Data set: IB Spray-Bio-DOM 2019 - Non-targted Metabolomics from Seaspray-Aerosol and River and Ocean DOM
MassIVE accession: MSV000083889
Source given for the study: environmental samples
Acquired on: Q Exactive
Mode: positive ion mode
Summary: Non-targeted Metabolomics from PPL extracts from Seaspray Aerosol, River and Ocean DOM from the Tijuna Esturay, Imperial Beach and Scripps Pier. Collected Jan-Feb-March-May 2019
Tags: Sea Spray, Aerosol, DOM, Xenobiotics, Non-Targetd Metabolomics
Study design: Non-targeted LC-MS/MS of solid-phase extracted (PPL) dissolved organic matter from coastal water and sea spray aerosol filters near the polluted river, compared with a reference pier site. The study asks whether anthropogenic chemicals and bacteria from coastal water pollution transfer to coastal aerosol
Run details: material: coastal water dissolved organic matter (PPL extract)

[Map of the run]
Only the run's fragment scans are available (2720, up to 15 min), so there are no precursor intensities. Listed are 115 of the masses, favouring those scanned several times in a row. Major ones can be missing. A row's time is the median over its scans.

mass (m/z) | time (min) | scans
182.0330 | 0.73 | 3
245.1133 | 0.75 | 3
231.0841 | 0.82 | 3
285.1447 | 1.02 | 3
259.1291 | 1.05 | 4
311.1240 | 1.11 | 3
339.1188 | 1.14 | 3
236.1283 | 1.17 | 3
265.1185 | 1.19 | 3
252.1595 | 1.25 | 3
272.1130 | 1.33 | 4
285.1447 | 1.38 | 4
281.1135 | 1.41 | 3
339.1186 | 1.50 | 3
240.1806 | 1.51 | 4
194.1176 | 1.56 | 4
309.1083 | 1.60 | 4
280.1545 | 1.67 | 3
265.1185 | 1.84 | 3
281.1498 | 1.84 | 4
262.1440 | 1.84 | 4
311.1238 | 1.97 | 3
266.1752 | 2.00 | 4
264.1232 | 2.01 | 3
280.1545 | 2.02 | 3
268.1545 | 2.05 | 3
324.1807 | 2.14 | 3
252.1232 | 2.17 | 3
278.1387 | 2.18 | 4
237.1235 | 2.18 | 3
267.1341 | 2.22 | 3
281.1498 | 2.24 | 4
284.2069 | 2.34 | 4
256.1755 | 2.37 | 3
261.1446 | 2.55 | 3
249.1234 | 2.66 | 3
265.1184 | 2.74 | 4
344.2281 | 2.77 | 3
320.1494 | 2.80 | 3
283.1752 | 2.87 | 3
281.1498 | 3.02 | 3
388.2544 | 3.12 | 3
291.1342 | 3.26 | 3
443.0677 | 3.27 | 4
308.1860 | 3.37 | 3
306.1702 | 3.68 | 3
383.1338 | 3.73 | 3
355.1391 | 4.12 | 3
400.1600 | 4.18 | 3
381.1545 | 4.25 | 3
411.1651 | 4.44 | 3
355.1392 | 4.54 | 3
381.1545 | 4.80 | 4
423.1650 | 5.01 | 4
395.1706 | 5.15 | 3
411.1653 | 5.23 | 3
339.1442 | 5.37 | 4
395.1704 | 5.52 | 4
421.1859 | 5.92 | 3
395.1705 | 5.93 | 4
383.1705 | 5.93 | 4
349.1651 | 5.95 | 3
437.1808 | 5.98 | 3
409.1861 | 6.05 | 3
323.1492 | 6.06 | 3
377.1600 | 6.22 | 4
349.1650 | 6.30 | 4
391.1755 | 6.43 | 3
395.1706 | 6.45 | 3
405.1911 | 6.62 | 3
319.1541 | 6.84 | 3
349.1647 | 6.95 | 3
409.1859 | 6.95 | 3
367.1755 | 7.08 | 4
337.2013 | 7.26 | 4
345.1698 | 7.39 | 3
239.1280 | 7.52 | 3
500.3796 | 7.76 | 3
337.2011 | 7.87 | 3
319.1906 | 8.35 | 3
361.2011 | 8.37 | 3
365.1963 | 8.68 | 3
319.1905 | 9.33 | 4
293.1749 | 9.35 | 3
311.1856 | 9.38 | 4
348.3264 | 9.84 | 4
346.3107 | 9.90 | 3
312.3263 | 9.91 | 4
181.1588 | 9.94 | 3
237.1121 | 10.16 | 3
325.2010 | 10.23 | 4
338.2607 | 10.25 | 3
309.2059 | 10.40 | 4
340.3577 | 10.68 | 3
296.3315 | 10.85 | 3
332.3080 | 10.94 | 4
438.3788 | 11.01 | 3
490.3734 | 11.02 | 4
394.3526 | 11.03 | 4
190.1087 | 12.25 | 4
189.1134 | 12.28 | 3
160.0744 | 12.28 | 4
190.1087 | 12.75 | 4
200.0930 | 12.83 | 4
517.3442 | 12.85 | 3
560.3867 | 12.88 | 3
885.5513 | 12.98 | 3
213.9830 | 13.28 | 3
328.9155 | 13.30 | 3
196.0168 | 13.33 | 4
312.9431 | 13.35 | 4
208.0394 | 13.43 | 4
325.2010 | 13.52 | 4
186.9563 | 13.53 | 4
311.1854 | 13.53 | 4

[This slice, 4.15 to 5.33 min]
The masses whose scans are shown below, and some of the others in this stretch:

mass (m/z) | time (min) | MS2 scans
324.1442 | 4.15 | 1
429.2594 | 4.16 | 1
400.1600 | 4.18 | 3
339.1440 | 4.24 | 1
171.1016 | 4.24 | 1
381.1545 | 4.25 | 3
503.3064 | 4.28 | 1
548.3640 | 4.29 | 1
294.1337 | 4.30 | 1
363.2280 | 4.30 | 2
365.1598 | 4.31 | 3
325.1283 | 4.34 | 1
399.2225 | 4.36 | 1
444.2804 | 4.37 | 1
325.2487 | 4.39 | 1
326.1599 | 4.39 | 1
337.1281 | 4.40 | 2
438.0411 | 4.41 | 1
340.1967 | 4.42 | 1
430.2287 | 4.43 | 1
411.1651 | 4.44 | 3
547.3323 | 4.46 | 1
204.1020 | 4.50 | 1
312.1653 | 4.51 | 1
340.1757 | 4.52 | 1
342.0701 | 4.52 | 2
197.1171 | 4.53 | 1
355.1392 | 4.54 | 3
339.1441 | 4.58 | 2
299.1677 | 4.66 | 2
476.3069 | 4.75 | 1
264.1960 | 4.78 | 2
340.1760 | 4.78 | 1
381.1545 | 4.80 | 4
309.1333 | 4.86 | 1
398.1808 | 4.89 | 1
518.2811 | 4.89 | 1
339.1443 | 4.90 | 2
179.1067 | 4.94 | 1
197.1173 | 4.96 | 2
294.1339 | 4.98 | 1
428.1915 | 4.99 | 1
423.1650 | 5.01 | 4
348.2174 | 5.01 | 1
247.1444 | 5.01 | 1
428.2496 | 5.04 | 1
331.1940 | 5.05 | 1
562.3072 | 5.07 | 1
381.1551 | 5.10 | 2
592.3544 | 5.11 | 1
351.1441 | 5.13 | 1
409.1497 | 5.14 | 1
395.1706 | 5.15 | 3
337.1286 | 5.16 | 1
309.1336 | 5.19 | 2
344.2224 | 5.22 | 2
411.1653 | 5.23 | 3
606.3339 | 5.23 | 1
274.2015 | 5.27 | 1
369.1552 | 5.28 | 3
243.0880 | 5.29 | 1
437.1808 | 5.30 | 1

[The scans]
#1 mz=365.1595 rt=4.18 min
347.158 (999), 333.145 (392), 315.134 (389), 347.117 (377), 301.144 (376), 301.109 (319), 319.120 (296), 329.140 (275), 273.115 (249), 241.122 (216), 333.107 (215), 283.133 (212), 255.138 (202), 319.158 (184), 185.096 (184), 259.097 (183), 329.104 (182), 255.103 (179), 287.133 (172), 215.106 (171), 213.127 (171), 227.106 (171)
Ion C19H25O7+, likely [M+H]+ of C19H24O7; structure open.

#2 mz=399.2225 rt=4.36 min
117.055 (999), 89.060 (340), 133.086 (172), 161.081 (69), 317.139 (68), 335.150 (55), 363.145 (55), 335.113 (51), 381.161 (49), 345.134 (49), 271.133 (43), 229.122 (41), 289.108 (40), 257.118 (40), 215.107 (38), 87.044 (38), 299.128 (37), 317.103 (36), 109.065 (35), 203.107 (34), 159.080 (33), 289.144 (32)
[M+H]+ of C17H34O10; a weak lead is COC(=O)COCCOCCOCCOCCOCCOCCOCCO or something close to it.
Peak assignments:
m/z 161.081 C7H13O4+
m/z 133.086 C6H13O3+
m/z 117.055 C5H9O3+
m/z 89.060 C4H9O2+
Chance of each structure for C17H34O10 [M+H]+:
COC(=O)COCCOCCOCCOCCOCCOCCOCCO 35%
O=C(O)CCOCCOCCOCCOCCOCCOCCOCCO 5%
not listed 60%

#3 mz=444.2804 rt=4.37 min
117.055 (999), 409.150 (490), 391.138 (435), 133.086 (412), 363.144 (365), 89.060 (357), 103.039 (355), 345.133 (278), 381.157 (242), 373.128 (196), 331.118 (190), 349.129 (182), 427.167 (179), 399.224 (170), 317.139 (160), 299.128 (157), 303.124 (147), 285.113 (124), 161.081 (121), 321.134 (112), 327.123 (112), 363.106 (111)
The ion is C19H42NO10+. A better scan would help confirm this.

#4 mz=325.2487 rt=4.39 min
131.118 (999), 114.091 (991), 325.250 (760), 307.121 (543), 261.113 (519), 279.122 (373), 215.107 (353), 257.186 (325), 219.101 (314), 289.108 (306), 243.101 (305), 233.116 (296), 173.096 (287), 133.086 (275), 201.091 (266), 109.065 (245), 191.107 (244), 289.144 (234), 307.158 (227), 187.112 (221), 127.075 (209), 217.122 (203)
Tentative composition C18H33N2O3+.

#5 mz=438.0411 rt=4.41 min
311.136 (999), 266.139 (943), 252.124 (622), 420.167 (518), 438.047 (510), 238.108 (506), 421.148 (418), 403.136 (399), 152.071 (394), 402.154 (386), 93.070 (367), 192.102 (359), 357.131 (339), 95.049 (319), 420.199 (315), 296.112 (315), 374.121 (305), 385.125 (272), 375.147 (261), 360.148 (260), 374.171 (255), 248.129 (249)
Fragments with one fitting formula: 152.071 C8H10NO2+, 95.049 C6H7O+, 93.070 C7H9+.

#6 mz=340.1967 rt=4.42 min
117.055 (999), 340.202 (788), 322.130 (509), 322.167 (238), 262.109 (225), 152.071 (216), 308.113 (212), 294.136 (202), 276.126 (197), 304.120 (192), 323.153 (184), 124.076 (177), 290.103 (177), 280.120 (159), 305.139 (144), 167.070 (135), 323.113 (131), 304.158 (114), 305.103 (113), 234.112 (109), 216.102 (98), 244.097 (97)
Fragments with one fitting formula: 124.076 C7H10NO+, 117.055 C5H9O3+.

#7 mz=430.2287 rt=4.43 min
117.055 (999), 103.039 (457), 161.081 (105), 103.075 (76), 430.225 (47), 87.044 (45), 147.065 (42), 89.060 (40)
Likely COC(=O)COCCOCCOCCOCCOCCOCCOCC(=O)O (C17H32O11, [M+NH4]+). Class: Carboxylic acids and derivatives.
Peak assignments:
m/z 430.225 C17H36NO11+ (precursor)
m/z 161.081 C7H13O4+ (piece *CCOCCOCC(=O)OC)
m/z 147.065 C6H11O4+
m/z 117.055 C5H9O3+ (piece *CCOCC(=O)OC)
m/z 103.075 C5H11O2+
m/z 103.039 C4H7O3+
m/z 87.044 C4H7O2+
Chance of each structure for C17H32O11 [M+NH4]+:
COC(=O)COCCOCCOCCOCCOCCOCCOCC(=O)O 74%
not listed 26%

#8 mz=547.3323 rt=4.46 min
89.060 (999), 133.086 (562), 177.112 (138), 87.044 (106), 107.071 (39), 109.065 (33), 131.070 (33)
Likely dodecaethylene glycol, OCCOCCOCCOCCOCCOCCOCCOCCOCCOCCOCCOCCO (C24H50O13, [M+H]+). Class: Organooxygen compounds.
Peak assignments:
m/z 177.112 C8H17O4+ (piece *CCOCCOCCOCCO)
m/z 133.086 C6H13O3+ (piece *CCOCCOCCO)
m/z 89.060 C4H9O2+ (piece *CCOCCO)
m/z 87.044 C4H7O2+
Chance of each structure for C24H50O13 [M+H]+:
dodecaethylene glycol, OCCOCCOCCOCCOCCOCCOCCOCCOCCOCCOCCOCCO 82%
not listed 18%

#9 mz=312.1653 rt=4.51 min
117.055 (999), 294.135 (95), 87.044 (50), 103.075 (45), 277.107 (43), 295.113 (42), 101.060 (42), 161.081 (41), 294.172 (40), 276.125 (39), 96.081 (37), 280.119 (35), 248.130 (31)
[M+NH4]+ of C12H22O8; a weak lead is COC(=O)COCCOCCOCCOCC(=O)OC or something close to it.
Peak assignments:
m/z 161.081 C7H13O4+
m/z 117.055 C5H9O3+
m/z 103.075 C5H11O2+
m/z 101.060 C5H9O2+
m/z 87.044 C4H7O2+
Chance of each structure for C12H22O8 [M+NH4]+:
COC(=O)COCCOCCOCCOCC(=O)OC 16%
O=C(O)CCOCCOCCOCCOCCC(=O)O 6%
not listed 78%

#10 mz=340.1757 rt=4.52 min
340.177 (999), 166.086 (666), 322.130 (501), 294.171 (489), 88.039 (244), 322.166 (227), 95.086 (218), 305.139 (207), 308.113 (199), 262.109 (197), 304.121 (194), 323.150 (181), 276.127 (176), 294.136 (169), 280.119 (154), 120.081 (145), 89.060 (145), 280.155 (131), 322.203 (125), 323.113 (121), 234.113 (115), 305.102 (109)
Ion C17H26NO6+, likely [M+H]+ of C17H25NO6; structure open.
Peak assignments:
m/z 340.177 C17H26NO6+ (precursor)
m/z 305.139 C17H21O5+ loss of H2O + NH3
m/z 294.171 C16H24NO4+ loss of CH2O2
m/z 280.155 C15H22NO4+ loss of C2H4O2
m/z 280.119 C14H18NO5+ loss of C3H8O
m/z 234.113 C13H16NO3+
m/z 166.086 C9H12NO2+
m/z 120.081 C8H10N+
m/z 95.086 C7H11+
m/z 89.060 C4H9O2+
m/z 88.039 C3H6NO2+

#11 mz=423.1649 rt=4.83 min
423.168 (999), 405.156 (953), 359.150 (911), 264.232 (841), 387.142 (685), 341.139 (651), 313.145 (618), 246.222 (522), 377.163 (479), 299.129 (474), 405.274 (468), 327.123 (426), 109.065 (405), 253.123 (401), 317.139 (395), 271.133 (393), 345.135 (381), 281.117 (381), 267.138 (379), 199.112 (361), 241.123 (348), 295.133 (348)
Ion C21H27O9+, likely [M+H]+ of C21H26O9; structure open.
Peak assignments:
m/z 423.168 C21H27O9+ (precursor)
m/z 405.156 C21H25O8+ loss of H2O
m/z 359.150 C20H23O6+ loss of CH2O2 + H2O
m/z 341.139 C20H21O5+
m/z 327.123 C19H19O5+
m/z 317.139 C18H21O5+
m/z 313.145 C19H21O4+
m/z 299.129 C18H19O4+
m/z 295.133 C19H19O3+
m/z 281.117 C18H17O3+
m/z 271.133 C17H19O3+
m/z 267.138 C18H19O2+
m/z 253.123 C17H17O2+
m/z 241.123 C16H17O2+
m/z 199.112 C14H15O+
m/z 109.065 C7H9O+

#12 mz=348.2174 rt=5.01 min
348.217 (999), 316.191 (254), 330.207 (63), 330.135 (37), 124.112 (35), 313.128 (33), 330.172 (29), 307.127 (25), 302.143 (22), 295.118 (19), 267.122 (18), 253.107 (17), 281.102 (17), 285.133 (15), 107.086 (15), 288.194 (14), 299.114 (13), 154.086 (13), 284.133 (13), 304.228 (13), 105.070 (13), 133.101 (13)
The ion is C20H30NO4+.
Peak assignments:
m/z 348.217 C20H30NO4+ (precursor)
m/z 330.207 C20H28NO3+ loss of H2O
m/z 316.191 C19H26NO3+ loss of CH4O
m/z 304.228 C19H30NO2+ loss of CO2
m/z 154.086 C8H12NO2+
m/z 133.101 C10H13+
m/z 124.112 C8H14N+
m/z 107.086 C8H11+
m/z 105.070 C8H9+

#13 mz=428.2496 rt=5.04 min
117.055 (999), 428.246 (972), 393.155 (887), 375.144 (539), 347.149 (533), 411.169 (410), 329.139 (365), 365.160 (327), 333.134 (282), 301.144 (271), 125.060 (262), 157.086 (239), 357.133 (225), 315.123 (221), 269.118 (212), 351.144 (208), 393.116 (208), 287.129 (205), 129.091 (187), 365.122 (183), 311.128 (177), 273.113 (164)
Fragments with one fitting formula: 157.086 C8H13O3+, 129.091 C7H13O2+, 125.060 C7H9O2+, 117.055 C5H9O3+.

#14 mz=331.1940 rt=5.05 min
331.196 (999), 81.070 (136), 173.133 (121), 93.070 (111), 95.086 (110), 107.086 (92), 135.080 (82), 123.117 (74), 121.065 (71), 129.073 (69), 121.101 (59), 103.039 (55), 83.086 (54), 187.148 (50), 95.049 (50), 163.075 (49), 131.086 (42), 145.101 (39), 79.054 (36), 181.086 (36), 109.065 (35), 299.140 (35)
Candidate ion formulas, none certain: C17H31O4S+, score 0.68. Top candidate: [M+H]+ of C17H30O4S. Under C17H31O4S+: assigned ions: 187.148 C14H19+, 181.086 C10H13O3+, 173.133 C13H17+, 163.075 C10H11O2+, 145.101 C11H13+, 135.080 C9H11O+, 131.086 C10H11+, 129.073 C7H13S+, 123.117 C9H15+, 121.101 C9H13+, 121.065 C8H9O+, 109.065 C7H9O+, 107.086 C8H11+, 103.039 C4H7O3+, 95.086 C7H11+, 95.049 C6H7O+, 93.070 C7H9+, 83.086 C6H11+, 81.070 C6H9+, 79.054 C6H7+.

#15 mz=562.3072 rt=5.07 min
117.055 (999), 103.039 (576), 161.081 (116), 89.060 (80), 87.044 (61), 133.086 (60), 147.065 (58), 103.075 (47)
Tentatively COC(=O)COCCOCCOCCOCCOCCOCCOCCOCCOCCOCC(=O)O (C23H44O14, [M+NH4]+).
Peak assignments:
m/z 161.081 C7H13O4+
m/z 147.065 C6H11O4+
m/z 133.086 C6H13O3+
m/z 117.055 C5H9O3+
m/z 103.075 C5H11O2+
m/z 103.039 C4H7O3+
m/z 89.060 C4H9O2+
m/z 87.044 C4H7O2+
Chance of each structure for C23H44O14 [M+NH4]+:
COC(=O)COCCOCCOCCOCCOCCOCCOCCOCCOCCOCC(=O)O 63%
not listed 37%

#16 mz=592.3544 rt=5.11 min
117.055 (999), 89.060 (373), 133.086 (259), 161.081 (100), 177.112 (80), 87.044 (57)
Likely COC(=O)COCCOCCOCCOCCOCCOCCOCCOCCOCCOCCOCCO (C25H50O14, [M+NH4]+). Class: Carboxylic acids and derivatives.
Peak assignments:
m/z 177.112 C8H17O4+ (piece *CCOCCOCCOCCO)
m/z 161.081 C7H13O4+
m/z 133.086 C6H13O3+ (piece *CCOCCOCCO)
m/z 117.055 C5H9O3+
m/z 89.060 C4H9O2+ (piece *CCOCCO)
m/z 87.044 C4H7O2+
Chance of each structure for C25H50O14 [M+NH4]+:
COC(=O)COCCOCCOCCOCCOCCOCCOCCOCCOCCOCCOCCO 74%
not listed 26%

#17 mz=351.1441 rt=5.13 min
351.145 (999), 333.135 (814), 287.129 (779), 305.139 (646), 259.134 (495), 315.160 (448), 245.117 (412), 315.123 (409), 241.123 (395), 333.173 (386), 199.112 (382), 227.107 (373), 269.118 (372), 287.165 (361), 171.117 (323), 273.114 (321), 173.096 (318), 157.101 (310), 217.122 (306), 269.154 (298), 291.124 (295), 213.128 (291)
Ion C18H23O7+, likely [M+H]+ of C18H22O7; structure open.
Peak assignments:
m/z 351.145 C18H23O7+ (precursor)
m/z 315.123 C18H19O5+ loss of 2 H2O
m/z 305.139 C17H21O5+ loss of CH2O2
m/z 287.129 C17H19O4+ loss of CH2O2 + H2O
m/z 269.118 C17H17O3+
m/z 259.134 C16H19O3+ loss of C2H4O4
m/z 245.117 C15H17O3+
m/z 241.123 C16H17O2+
m/z 227.107 C15H15O2+
m/z 217.122 C14H17O2+
m/z 213.128 C15H17O+
m/z 199.112 C14H15O+
m/z 173.096 C12H13O+
m/z 171.117 C13H15+
m/z 157.101 C12H13+

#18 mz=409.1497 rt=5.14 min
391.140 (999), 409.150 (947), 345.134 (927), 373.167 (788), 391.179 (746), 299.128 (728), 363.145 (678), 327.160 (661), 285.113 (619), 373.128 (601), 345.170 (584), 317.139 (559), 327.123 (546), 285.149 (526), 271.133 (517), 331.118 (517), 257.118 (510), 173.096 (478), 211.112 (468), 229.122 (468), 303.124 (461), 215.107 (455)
Ion C20H25O9+, likely [M+H]+ of C20H24O9; structure open.
Peak assignments:
m/z 409.150 C20H25O9+ (precursor)
m/z 391.140 C20H23O8+ loss of H2O
m/z 373.128 C20H21O7+ loss of 2 H2O
m/z 363.145 C19H23O7+ loss of CH2O2
m/z 345.134 C19H21O6+ loss of CH2O2 + H2O
m/z 331.118 C18H19O6+ loss of C2H6O3
m/z 327.123 C19H19O5+
m/z 317.139 C18H21O5+ loss of C2H4O4
m/z 303.124 C17H19O5+
m/z 299.128 C18H19O4+
m/z 285.149 C18H21O3+
m/z 285.113 C17H17O4+
m/z 271.133 C17H19O3+
m/z 257.118 C16H17O3+
m/z 229.122 C15H17O2+
m/z 215.107 C14H15O2+
m/z 211.112 C15H15O+
m/z 173.096 C12H13O+

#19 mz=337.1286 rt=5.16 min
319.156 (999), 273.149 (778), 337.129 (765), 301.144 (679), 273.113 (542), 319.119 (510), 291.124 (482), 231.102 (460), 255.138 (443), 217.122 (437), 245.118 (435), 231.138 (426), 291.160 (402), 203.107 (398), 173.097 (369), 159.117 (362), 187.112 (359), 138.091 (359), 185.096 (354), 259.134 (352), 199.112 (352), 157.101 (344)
The ion is C17H21O7+.
Peak assignments:
m/z 337.129 C17H21O7+ (precursor)
m/z 319.119 C17H19O6+ loss of H2O
m/z 291.124 C16H19O5+ loss of CH2O2
m/z 273.113 C16H17O4+ loss of CH2O2 + H2O
m/z 259.134 C16H19O3+ loss of CH2O4
m/z 245.118 C15H17O3+ loss of C2H4O4
m/z 231.138 C15H19O2+
m/z 231.102 C14H15O3+
m/z 217.122 C14H17O2+
m/z 203.107 C13H15O2+
m/z 199.112 C14H15O+
m/z 187.112 C13H15O+
m/z 185.096 C13H13O+
m/z 173.097 C12H13O+
m/z 159.117 C12H15+
m/z 157.101 C12H13+

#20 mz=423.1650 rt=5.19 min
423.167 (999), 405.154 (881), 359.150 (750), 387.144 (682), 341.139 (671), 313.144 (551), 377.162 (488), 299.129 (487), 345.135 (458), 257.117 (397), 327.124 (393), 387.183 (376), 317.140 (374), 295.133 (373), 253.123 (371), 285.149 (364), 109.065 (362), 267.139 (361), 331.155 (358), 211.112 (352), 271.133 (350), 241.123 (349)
Ion C21H27O9+, likely [M+H]+ of C21H26O9; structure open.
Peak assignments:
m/z 423.167 C21H27O9+ (precursor)
m/z 405.154 C21H25O8+ loss of H2O
m/z 387.144 C21H23O7+ loss of 2 H2O
m/z 359.150 C20H23O6+ loss of CH2O2 + H2O
m/z 341.139 C20H21O5+
m/z 327.124 C19H19O5+
m/z 313.144 C19H21O4+
m/z 299.129 C18H19O4+
m/z 295.133 C19H19O3+
m/z 285.149 C18H21O3+
m/z 271.133 C17H19O3+
m/z 267.139 C18H19O2+
m/z 257.117 C16H17O3+
m/z 253.123 C17H17O2+
m/z 241.123 C16H17O2+
m/z 211.112 C15H15O+
m/z 109.065 C7H9O+

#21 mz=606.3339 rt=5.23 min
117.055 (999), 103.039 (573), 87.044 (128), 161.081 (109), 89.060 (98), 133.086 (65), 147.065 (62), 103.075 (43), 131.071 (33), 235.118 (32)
Likely COC(=O)COCCOCCOCCOCCOCCOCCOCCOCCOCCOCCOCC(=O)O (C25H48O15, [M+NH4]+).
Peak assignments:
m/z 161.081 C7H13O4+ (piece *CCOCCOCC(=O)OC)
m/z 147.065 C6H11O4+
m/z 133.086 C6H13O3+
m/z 117.055 C5H9O3+ (piece *CCOCC(=O)OC)
m/z 103.075 C5H11O2+
m/z 103.039 C4H7O3+
m/z 89.060 C4H9O2+
m/z 87.044 C4H7O2+
Chance of each structure for C25H48O15 [M+NH4]+:
COC(=O)COCCOCCOCCOCCOCCOCCOCCOCCOCCOCCOCC(=O)O 71%
not listed 29%

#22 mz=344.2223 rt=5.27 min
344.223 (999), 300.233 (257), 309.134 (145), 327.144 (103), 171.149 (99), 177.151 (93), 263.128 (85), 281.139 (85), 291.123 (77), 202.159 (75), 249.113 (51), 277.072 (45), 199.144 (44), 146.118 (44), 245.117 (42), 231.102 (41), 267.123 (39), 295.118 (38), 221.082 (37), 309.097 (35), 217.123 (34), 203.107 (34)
Tentative composition C21H30NO3+.

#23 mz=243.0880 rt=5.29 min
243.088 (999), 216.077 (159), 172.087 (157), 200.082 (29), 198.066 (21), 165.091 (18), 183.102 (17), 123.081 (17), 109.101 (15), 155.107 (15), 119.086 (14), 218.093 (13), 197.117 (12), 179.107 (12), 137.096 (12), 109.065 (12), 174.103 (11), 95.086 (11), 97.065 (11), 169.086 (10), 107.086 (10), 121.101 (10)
Likely lumichrome, Cc1cc2nc3[nH]c(=O)[nH]c(=O)c3nc2cc1C (C12H10N4O2, [M+H]+).
Peak assignments:
m/z 243.088 C12H11N4O2+ (precursor)
m/z 216.077 C11H10N3O2+ loss of HCN
m/z 200.082 C11H10N3O+ loss of HNCO
m/z 198.066 C11H8N3O+ loss of CH3NO
m/z 172.087 C10H10N3+ loss of C2HNO2
m/z 119.086 C9H11+
Chance of each structure for C12H10N4O2 [M+H]+:
lumichrome, Cc1cc2nc3[nH]c(=O)[nH]c(=O)c3nc2cc1C 75%
8,9-dimethyl-1H-pyrimido[5,4-c]cinnoline-2,4-dione, Cc1cc2nnc3c(=O)[nH]c(=O)[nH]c3c2cc1C 5%
not listed 20%

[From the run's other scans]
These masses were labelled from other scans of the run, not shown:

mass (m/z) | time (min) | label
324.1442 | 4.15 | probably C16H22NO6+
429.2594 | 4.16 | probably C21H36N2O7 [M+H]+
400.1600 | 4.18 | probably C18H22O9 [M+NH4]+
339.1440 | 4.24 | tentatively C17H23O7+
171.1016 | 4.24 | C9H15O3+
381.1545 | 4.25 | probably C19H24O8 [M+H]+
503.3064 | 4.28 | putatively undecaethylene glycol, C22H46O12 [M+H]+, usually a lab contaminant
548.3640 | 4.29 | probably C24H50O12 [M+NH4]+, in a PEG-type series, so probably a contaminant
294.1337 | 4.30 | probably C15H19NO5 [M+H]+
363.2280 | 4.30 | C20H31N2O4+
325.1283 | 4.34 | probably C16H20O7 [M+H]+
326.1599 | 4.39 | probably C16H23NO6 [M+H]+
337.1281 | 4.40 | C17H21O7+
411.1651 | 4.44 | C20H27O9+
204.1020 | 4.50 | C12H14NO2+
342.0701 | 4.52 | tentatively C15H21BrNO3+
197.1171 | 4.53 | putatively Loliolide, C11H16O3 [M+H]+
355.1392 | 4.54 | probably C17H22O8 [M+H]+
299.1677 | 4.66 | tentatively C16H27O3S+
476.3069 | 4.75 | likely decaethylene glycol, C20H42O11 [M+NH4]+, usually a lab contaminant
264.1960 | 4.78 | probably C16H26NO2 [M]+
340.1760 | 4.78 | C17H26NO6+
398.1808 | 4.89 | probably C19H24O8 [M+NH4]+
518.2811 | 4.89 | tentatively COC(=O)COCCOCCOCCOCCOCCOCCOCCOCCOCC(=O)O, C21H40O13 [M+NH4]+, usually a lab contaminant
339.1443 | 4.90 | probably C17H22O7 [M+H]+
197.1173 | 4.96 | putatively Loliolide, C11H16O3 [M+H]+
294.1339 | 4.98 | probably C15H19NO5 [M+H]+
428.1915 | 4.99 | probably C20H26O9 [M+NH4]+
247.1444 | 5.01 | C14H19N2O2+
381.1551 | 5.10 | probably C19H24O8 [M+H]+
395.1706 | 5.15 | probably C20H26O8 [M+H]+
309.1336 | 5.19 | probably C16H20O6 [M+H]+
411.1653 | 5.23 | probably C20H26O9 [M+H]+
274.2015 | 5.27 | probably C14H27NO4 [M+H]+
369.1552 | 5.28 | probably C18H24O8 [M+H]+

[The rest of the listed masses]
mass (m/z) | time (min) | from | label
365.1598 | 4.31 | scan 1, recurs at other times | probably C19H24O7 [M+H]+ (perhaps background, or a peak's tail)
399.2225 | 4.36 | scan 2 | tentatively COC(=O)COCCOCCOCCOCCOCCOCCOCCO or an isomer, C17H34O10 [M+H]+, usually a lab contaminant
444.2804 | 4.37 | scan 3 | probably C19H42NO10+
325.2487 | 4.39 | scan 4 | tentatively C18H33N2O3+
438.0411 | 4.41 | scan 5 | unknown
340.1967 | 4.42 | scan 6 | unknown
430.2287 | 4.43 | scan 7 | likely COC(=O)COCCOCCOCCOCCOCCOCCOCC(=O)O, C17H32O11 [M+NH4]+, usually a lab contaminant
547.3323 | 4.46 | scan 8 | likely dodecaethylene glycol, C24H50O13 [M+H]+, usually a lab contaminant
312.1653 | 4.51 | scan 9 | tentatively COC(=O)COCCOCCOCCOCC(=O)OC or an isomer, C12H22O8 [M+NH4]+, usually a lab contaminant
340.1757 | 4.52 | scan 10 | probably C17H25NO6 [M+H]+
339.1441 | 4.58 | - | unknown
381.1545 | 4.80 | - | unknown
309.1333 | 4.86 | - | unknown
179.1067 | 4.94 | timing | probably [M+H-H2O]+ of the molecule that gives 197.1173 (putatively Loliolide)
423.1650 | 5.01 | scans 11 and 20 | probably C21H26O9 [M+H]+
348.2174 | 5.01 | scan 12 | C20H30NO4+
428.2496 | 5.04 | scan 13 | unknown
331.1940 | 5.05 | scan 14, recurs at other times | unknown (perhaps background, or a peak's tail)
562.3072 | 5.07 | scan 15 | tentatively COC(=O)COCCOCCOCCOCCOCCOCCOCCOCCOCCOCC(=O)O, C23H44O14 [M+NH4]+, usually a lab contaminant
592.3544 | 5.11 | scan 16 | likely COC(=O)COCCOCCOCCOCCOCCOCCOCCOCCOCCOCCOCCO, C25H50O14 [M+NH4]+, usually a lab contaminant
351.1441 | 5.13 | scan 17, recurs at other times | probably C18H22O7 [M+H]+ (perhaps background, or a peak's tail)
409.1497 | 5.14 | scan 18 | probably C20H24O9 [M+H]+
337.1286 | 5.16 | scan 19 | C17H21O7+
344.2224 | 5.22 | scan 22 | tentatively C21H30NO3+
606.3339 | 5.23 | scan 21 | likely COC(=O)COCCOCCOCCOCCOCCOCCOCCOCCOCCOCCOCC(=O)O, C25H48O15 [M+NH4]+, usually a lab contaminant
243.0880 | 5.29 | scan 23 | likely lumichrome, C12H10N4O2 [M+H]+
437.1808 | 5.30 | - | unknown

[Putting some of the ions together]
- At 4.96 min, 2 masses probably come from one molecule, putatively Loliolide (C11H16O3): 197.1173 [M+H]+ and 179.1067 [M+H-H2O]+.